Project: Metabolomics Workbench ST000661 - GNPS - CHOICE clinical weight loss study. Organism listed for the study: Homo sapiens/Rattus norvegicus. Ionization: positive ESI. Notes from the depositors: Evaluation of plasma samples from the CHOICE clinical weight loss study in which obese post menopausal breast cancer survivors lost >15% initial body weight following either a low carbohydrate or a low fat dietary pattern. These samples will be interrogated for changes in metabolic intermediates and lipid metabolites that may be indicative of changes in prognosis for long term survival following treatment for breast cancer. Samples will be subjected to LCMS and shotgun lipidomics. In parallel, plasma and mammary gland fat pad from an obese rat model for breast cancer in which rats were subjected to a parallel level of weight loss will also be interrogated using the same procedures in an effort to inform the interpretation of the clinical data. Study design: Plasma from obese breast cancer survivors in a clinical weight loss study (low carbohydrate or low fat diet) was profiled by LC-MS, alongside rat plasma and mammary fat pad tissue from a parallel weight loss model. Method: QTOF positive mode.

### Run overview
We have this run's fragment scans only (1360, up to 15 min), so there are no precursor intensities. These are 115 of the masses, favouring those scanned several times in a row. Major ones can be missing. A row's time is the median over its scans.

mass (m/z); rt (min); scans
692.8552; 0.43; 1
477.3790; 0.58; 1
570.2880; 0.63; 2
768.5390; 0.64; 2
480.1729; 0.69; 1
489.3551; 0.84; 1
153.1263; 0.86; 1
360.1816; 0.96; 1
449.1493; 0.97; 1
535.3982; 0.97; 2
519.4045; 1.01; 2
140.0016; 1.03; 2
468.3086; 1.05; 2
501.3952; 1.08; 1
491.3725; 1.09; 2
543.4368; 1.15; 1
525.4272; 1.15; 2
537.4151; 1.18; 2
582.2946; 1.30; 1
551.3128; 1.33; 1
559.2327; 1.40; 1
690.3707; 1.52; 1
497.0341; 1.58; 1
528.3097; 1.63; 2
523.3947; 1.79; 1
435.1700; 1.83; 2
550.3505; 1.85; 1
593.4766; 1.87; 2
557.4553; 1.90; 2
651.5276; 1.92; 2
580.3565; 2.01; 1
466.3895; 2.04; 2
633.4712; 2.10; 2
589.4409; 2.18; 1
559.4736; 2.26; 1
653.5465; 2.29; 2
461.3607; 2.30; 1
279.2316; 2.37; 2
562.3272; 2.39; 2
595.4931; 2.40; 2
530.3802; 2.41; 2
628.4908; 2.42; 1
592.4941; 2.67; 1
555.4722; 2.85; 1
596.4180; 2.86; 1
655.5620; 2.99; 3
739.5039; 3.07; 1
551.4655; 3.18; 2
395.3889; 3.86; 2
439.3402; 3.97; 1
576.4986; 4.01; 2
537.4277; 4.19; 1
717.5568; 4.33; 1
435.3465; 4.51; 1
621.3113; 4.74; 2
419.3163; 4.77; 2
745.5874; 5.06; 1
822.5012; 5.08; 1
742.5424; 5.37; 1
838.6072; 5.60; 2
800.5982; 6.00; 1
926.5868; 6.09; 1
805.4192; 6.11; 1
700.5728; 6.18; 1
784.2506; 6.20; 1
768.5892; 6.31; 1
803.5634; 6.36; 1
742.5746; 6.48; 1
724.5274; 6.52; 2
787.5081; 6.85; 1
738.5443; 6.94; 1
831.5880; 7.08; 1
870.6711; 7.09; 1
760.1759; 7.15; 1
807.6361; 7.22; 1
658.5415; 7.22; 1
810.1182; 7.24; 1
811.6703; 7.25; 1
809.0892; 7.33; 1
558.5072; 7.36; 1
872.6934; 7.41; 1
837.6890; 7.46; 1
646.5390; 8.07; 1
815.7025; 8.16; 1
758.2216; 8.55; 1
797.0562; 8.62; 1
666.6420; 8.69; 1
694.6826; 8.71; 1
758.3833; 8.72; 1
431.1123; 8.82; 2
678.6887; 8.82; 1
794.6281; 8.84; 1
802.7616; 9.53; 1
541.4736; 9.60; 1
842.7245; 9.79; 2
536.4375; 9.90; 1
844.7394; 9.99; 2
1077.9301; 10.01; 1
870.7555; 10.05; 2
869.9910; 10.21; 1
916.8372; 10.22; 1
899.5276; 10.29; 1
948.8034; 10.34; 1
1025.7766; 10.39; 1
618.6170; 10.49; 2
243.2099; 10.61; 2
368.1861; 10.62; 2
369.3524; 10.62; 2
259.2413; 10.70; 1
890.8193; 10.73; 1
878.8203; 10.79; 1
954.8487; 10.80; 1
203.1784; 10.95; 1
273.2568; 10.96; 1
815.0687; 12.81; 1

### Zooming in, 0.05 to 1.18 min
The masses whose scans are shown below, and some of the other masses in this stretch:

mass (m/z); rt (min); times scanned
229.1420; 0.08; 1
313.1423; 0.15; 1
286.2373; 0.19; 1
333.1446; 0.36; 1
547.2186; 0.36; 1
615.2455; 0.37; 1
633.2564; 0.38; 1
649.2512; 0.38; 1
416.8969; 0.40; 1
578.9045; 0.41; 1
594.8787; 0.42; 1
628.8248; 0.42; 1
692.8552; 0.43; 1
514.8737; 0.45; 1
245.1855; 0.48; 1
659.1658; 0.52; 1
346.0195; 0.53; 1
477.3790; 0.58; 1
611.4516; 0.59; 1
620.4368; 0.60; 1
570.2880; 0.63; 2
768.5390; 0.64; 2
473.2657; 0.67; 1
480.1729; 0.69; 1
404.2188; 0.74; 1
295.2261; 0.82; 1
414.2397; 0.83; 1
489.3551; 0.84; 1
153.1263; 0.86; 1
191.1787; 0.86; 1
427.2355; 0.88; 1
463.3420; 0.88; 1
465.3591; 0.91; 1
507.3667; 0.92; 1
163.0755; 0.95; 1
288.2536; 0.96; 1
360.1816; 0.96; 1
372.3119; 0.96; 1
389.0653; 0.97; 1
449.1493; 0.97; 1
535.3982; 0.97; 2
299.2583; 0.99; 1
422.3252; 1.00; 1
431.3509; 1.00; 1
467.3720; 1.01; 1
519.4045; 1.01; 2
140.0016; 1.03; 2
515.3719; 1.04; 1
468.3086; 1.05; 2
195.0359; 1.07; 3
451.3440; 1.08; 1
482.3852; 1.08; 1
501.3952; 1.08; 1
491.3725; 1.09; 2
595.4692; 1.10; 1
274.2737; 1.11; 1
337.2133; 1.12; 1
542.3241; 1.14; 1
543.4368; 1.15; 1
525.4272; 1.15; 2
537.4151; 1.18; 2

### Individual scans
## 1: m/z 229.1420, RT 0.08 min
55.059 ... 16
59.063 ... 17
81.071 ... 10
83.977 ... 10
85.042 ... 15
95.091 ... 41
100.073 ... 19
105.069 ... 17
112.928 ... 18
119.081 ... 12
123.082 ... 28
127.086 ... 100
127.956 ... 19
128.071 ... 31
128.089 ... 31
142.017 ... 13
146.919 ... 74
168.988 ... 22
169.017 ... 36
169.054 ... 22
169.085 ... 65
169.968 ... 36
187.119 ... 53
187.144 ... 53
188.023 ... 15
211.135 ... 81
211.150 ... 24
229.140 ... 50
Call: No formula scored well. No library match.

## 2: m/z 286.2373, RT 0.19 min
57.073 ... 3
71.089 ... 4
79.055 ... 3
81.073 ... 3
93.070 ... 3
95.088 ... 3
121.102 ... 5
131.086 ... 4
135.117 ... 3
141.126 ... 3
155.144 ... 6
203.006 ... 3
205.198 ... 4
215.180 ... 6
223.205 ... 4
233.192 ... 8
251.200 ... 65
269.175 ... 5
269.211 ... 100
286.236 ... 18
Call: Best ion formula, uncertain: C16H32NO3+.
Peaks:
- 286.236 C16H32NO3+ (precursor)
- 269.211 C16H29O3+ (loss of NH3)
- 251.200 C16H27O2+ (loss of H2O + NH3)
- 215.180 C16H23+
- 155.144 C10H19O+
- 121.102 C9H13+

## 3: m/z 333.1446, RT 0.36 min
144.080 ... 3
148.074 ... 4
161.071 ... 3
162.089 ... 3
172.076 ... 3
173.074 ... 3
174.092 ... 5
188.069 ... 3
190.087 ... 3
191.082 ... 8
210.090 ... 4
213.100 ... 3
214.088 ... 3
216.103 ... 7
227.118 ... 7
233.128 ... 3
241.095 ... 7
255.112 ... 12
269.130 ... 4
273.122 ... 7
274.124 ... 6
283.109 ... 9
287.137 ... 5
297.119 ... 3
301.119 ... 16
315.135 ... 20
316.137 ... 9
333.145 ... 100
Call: Best ion formula, uncertain: C17H21N2O5+. Possibly formed in the source.
Peaks:
- 333.145 C17H21N2O5+ (precursor)
- 315.135 C17H19N2O4+ (loss of H2O)
- 301.119 C16H17N2O4+ (loss of CH4O)
- 283.109 C16H15N2O3+
- 269.130 C16H17N2O2+ (loss of CH2O2 + H2O)
- 255.112 C12H17NO5+•
- 241.095 C11H15NO5+•
- 227.118 C14H15N2O+
- 216.103 C13H14NO2+
- 213.100 C10H15NO4+•
- 210.090 C11H14O4+•
- 191.082 C10H11N2O2+
- 190.087 C11H12NO2+
- 174.092 C11H12NO+
- 172.076 C11H10NO+
- 161.071 C9H9N2O+

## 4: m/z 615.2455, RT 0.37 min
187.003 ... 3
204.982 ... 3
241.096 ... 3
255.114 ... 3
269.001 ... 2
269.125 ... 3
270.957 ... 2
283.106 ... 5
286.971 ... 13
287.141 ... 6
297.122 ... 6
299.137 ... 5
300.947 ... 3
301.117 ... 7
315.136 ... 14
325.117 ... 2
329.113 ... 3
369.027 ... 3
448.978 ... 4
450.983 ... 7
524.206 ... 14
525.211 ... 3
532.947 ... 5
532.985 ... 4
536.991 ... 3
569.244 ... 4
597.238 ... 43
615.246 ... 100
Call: Likely formula C33H34N4O8 ([M+H]+, ion C33H35N4O8+). Likely class: Tetrapyrroles and derivatives.
Peaks:
- 615.246 C33H35N4O8+ (precursor)
- 597.238 C33H33N4O7+ (loss of H2O)
- 569.244 C32H33N4O6+ (loss of CH2O2)
- 329.113 C17H17N2O5+
- 315.136 C17H19N2O4+
- 299.137 C12H19N4O5+
- 287.141 C16H19N2O3+
- 283.106 C13H17NO6+•
- 255.114 C15H15N2O2+

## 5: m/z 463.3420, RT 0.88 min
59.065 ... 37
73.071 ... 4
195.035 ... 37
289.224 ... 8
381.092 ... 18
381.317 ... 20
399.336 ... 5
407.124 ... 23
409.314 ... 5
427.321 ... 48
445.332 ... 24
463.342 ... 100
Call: Best ion formula, uncertain: C28H47O5+.

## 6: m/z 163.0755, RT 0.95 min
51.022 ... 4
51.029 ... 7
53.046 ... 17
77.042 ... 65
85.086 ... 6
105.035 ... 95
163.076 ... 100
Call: Likely formula C10H10O2 ([M+H]+, ion C10H11O2+). This scan alone may not settle the call.
Possible structures for C10H10O2 [M+H]+ (probability):
- 1-(7-methoxycyclohepta-1,3,4,6-tetraen-1-yl)ethanone, COC1=CC=C=CC=C1C(C)=O 0.19
- [6-(2-methoxyethenyl)cyclohexa-2,4-dien-1-ylidene]methanone, COC=CC1C=CC=CC1=C=O 0.13
- Benzoylacetone, CC(=O)CC(=O)c1ccccc1 0.13
- Allyl benzoate, C=CCOC(=O)c1ccccc1 0.05
- none of these 0.50
Peaks:
- 163.076 C10H11O2+ (precursor)
- 105.035 C7H5O+ (loss of C3H6O)

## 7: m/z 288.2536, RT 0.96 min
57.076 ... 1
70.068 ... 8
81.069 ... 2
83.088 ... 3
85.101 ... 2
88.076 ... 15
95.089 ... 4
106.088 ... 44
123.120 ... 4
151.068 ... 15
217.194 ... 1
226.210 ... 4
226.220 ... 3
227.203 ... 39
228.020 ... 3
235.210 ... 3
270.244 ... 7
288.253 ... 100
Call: The ion is C16H34NO3+. This scan alone may not settle the call.

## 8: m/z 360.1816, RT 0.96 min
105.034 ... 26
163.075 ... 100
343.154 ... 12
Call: Tentatively Di(propylene glycol) dibenzoate, CC(COCC(C)OC(=O)c1ccccc1)OC(=O)c1ccccc1 or a related isomer (C20H22O5, [M+NH4]+).
Possible structures for C20H22O5 [M+NH4]+ (probability):
- Di(propylene glycol) dibenzoate, CC(COCC(C)OC(=O)c1ccccc1)OC(=O)c1ccccc1 0.40
- 3-(3-benzoyloxypropoxy)propyl benzoate, O=C(OCCCOCCCOC(=O)c1ccccc1)c1ccccc1 0.08
- 2-(2-benzoyloxypropoxy)propyl benzoate, CC(COC(=O)c1ccccc1)OCC(C)OC(=O)c1ccccc1 0.04
- 2-(1-benzoyloxypropan-2-yloxy)propyl benzoate, CC(COC(=O)c1ccccc1)OC(C)COC(=O)c1ccccc1 0.03
- none of these 0.45
Peaks:
- 343.154 C20H23O5+ (loss of NH3)
- 163.075 C10H11O2+
- 105.034 C7H5O+

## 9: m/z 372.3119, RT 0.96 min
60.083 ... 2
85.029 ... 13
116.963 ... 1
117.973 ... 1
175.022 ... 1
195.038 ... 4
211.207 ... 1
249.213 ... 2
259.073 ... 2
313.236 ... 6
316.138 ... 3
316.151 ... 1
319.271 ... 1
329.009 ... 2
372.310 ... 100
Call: The ion is C21H42NO4+.

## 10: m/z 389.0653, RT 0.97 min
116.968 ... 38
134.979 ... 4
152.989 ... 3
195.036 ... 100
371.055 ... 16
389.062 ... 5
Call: The ion at 195.036 would be the monomer if this is a proton-bound dimer. Mass differences fit H2O to 371.055. No formula scored well. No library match.

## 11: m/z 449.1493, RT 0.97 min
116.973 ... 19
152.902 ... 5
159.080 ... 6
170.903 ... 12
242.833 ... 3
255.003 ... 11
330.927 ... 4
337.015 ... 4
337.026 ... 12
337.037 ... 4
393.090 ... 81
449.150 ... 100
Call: Best ion formula, uncertain: C19H31O8P2+. This scan alone may not settle the call.

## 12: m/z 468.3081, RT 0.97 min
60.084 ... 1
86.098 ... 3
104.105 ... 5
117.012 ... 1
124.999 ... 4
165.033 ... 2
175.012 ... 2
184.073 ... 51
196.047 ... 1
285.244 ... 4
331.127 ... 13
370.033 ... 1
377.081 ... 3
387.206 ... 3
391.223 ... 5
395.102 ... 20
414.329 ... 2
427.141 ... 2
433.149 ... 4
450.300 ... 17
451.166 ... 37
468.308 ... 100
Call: The ion is C22H47NO7P+.

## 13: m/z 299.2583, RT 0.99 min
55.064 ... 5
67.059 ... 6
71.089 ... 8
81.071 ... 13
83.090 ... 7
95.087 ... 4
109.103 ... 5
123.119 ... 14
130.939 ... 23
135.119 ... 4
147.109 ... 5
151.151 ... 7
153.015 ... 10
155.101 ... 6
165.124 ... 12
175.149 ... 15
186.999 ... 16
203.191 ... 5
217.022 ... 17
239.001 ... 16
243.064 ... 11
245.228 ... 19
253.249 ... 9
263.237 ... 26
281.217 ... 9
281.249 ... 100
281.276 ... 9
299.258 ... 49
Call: Likely formula C18H34O3 ([M+H]+, ion C18H35O3+). This scan alone may not settle the call.
Possible structures (probability):
- 10-Oxooctadecanoic acid, CCCCCCCCC(=O)CCCCCCCCC(=O)O as [M+H]+ 0.06
- 12-Oxooctadecanoic acid, CCCCCCC(=O)CCCCCCCCCCC(=O)O as [M+H]+ 0.03
- 9,10-Dihydroxystearic acid, CCCCCCCCC(O)C(O)CCCCCCCC(=O)O as [M+H-H2O]+ 0.03
- none of these 0.88
Peaks:
- 299.258 C18H35O3+ (precursor)
- 281.249 C18H33O2+ (loss of H2O)
- 263.237 C18H31O+ (loss of 2 H2O)
- 245.228 C18H29+ (loss of 3 H2O)
- 81.071 C6H9+

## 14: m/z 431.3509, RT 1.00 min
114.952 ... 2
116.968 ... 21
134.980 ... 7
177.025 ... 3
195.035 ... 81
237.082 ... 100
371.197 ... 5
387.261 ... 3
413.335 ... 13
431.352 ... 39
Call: Best ion formula, uncertain: C28H47O3+. Possibly formed in the source. Some main peaks are unassigned, so the spectrum may be mixed.

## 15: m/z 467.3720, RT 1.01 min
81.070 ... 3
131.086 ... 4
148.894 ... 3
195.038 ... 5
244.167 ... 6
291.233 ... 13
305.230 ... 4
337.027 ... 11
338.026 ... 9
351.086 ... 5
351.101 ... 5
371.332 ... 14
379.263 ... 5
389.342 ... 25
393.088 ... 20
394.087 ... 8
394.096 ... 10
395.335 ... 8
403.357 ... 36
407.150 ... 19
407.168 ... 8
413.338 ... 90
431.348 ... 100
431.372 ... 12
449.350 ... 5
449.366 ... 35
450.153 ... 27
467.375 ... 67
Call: Best ion formula, uncertain: C28H51O5+. This scan alone may not settle the call.

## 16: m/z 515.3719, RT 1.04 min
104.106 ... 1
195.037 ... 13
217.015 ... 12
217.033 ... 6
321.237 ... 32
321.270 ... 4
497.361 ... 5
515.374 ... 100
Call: Best ion formula, uncertain: C30H52NaO5+. This ion alone may not settle the call.

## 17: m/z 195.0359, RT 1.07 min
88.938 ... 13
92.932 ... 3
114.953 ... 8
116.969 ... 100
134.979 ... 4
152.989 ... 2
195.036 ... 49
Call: Reads as inorganic or metal-containing ion.

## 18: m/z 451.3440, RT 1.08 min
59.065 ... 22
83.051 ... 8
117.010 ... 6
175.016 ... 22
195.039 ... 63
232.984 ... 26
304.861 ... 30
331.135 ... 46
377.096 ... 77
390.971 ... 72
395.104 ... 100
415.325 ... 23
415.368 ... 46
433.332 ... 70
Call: Mass differences fit HCl to 415.368, 2 H2O to 415.325. No formula scored well. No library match.

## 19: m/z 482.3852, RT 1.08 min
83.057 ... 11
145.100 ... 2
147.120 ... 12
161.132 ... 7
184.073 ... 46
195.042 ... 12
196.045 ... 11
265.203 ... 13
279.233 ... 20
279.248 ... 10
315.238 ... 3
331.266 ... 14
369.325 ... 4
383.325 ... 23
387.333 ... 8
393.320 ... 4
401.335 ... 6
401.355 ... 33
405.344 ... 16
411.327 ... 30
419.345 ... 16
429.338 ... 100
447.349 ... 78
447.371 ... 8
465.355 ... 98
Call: Mass differences fit H2O + NH3 to 447.349. By mass alone: 161.132 C12H17+. No formula scored well. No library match.

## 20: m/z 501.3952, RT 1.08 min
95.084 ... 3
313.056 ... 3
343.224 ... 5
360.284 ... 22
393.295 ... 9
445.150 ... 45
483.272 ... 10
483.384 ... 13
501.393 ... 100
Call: Best ion formula, uncertain: C32H53O4+. This scan alone may not settle the call.

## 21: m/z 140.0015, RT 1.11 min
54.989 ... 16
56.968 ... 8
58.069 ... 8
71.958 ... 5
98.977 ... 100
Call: Reads as inorganic or metal-containing ion.

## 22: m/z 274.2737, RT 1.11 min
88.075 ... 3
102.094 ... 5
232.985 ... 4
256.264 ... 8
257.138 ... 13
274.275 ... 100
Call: The ion is C16H36NO2+.

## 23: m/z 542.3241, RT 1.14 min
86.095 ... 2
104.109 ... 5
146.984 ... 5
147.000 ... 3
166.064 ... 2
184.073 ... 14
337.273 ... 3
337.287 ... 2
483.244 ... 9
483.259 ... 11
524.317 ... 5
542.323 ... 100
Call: The ion is C28H49NO7P+. This scan alone may not settle the call.

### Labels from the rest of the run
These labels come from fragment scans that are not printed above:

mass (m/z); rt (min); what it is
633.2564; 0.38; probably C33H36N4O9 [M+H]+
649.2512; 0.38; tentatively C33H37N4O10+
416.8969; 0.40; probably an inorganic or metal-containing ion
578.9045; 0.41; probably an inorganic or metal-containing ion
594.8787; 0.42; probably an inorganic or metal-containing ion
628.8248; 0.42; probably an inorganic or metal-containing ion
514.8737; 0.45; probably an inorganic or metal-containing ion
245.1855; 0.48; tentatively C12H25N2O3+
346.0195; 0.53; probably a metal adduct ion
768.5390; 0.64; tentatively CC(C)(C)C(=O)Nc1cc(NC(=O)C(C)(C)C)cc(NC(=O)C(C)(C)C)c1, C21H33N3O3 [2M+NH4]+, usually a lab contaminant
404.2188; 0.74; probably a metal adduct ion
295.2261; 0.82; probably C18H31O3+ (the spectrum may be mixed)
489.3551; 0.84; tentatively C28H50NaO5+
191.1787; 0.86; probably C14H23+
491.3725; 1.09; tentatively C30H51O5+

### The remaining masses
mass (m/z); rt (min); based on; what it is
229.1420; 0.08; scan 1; unknown
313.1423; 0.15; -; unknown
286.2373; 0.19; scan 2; tentatively C16H32NO3+
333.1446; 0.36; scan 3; tentatively C17H21N2O5+
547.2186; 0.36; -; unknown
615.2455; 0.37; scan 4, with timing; probably [M+H-H2O]+ of the molecule that gives 633.2564 (C33H36N4O9)
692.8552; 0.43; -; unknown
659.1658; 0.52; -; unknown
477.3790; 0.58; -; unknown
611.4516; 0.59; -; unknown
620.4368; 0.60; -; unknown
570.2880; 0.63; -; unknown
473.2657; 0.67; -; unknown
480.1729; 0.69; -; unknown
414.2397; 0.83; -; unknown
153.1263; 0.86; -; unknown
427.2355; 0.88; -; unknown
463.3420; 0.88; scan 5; tentatively C28H47O5+
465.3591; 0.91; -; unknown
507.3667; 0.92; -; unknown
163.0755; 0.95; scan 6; probably C10H10O2 [M+H]+
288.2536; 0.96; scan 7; probably C16H34NO3+
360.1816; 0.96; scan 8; tentatively Di(propylene glycol) dibenzoate or an isomer, C20H22O5 [M+NH4]+, usually a lab contaminant
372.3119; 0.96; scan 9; probably C21H42NO4+
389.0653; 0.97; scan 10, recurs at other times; unknown (perhaps background, or a peak's tail)
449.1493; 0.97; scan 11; tentatively C19H31O8P2+
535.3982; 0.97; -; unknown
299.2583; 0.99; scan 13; probably C18H34O3 [M+H]+
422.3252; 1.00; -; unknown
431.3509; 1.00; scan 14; tentatively C28H47O3+ (the spectrum may be mixed)
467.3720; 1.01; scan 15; tentatively C28H51O5+
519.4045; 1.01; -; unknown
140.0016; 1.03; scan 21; probably an inorganic or metal-containing ion
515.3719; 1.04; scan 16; tentatively C30H52NaO5+
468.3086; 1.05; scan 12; probably C22H47NO7P+
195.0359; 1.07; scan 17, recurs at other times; probably an inorganic or metal-containing ion (perhaps background, or a peak's tail)
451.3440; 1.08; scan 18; unknown
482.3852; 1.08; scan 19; unknown
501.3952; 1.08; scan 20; tentatively C32H53O4+
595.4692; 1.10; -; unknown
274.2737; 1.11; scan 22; probably C16H36NO2+
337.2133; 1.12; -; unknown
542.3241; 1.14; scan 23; probably C28H49NO7P+
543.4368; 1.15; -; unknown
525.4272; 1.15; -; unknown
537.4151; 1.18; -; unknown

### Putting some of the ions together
- At 0.38 min, 2 masses probably come from one molecule, C33H36N4O9: 633.2564 [M+H]+ and 615.2455 [M+H-H2O]+.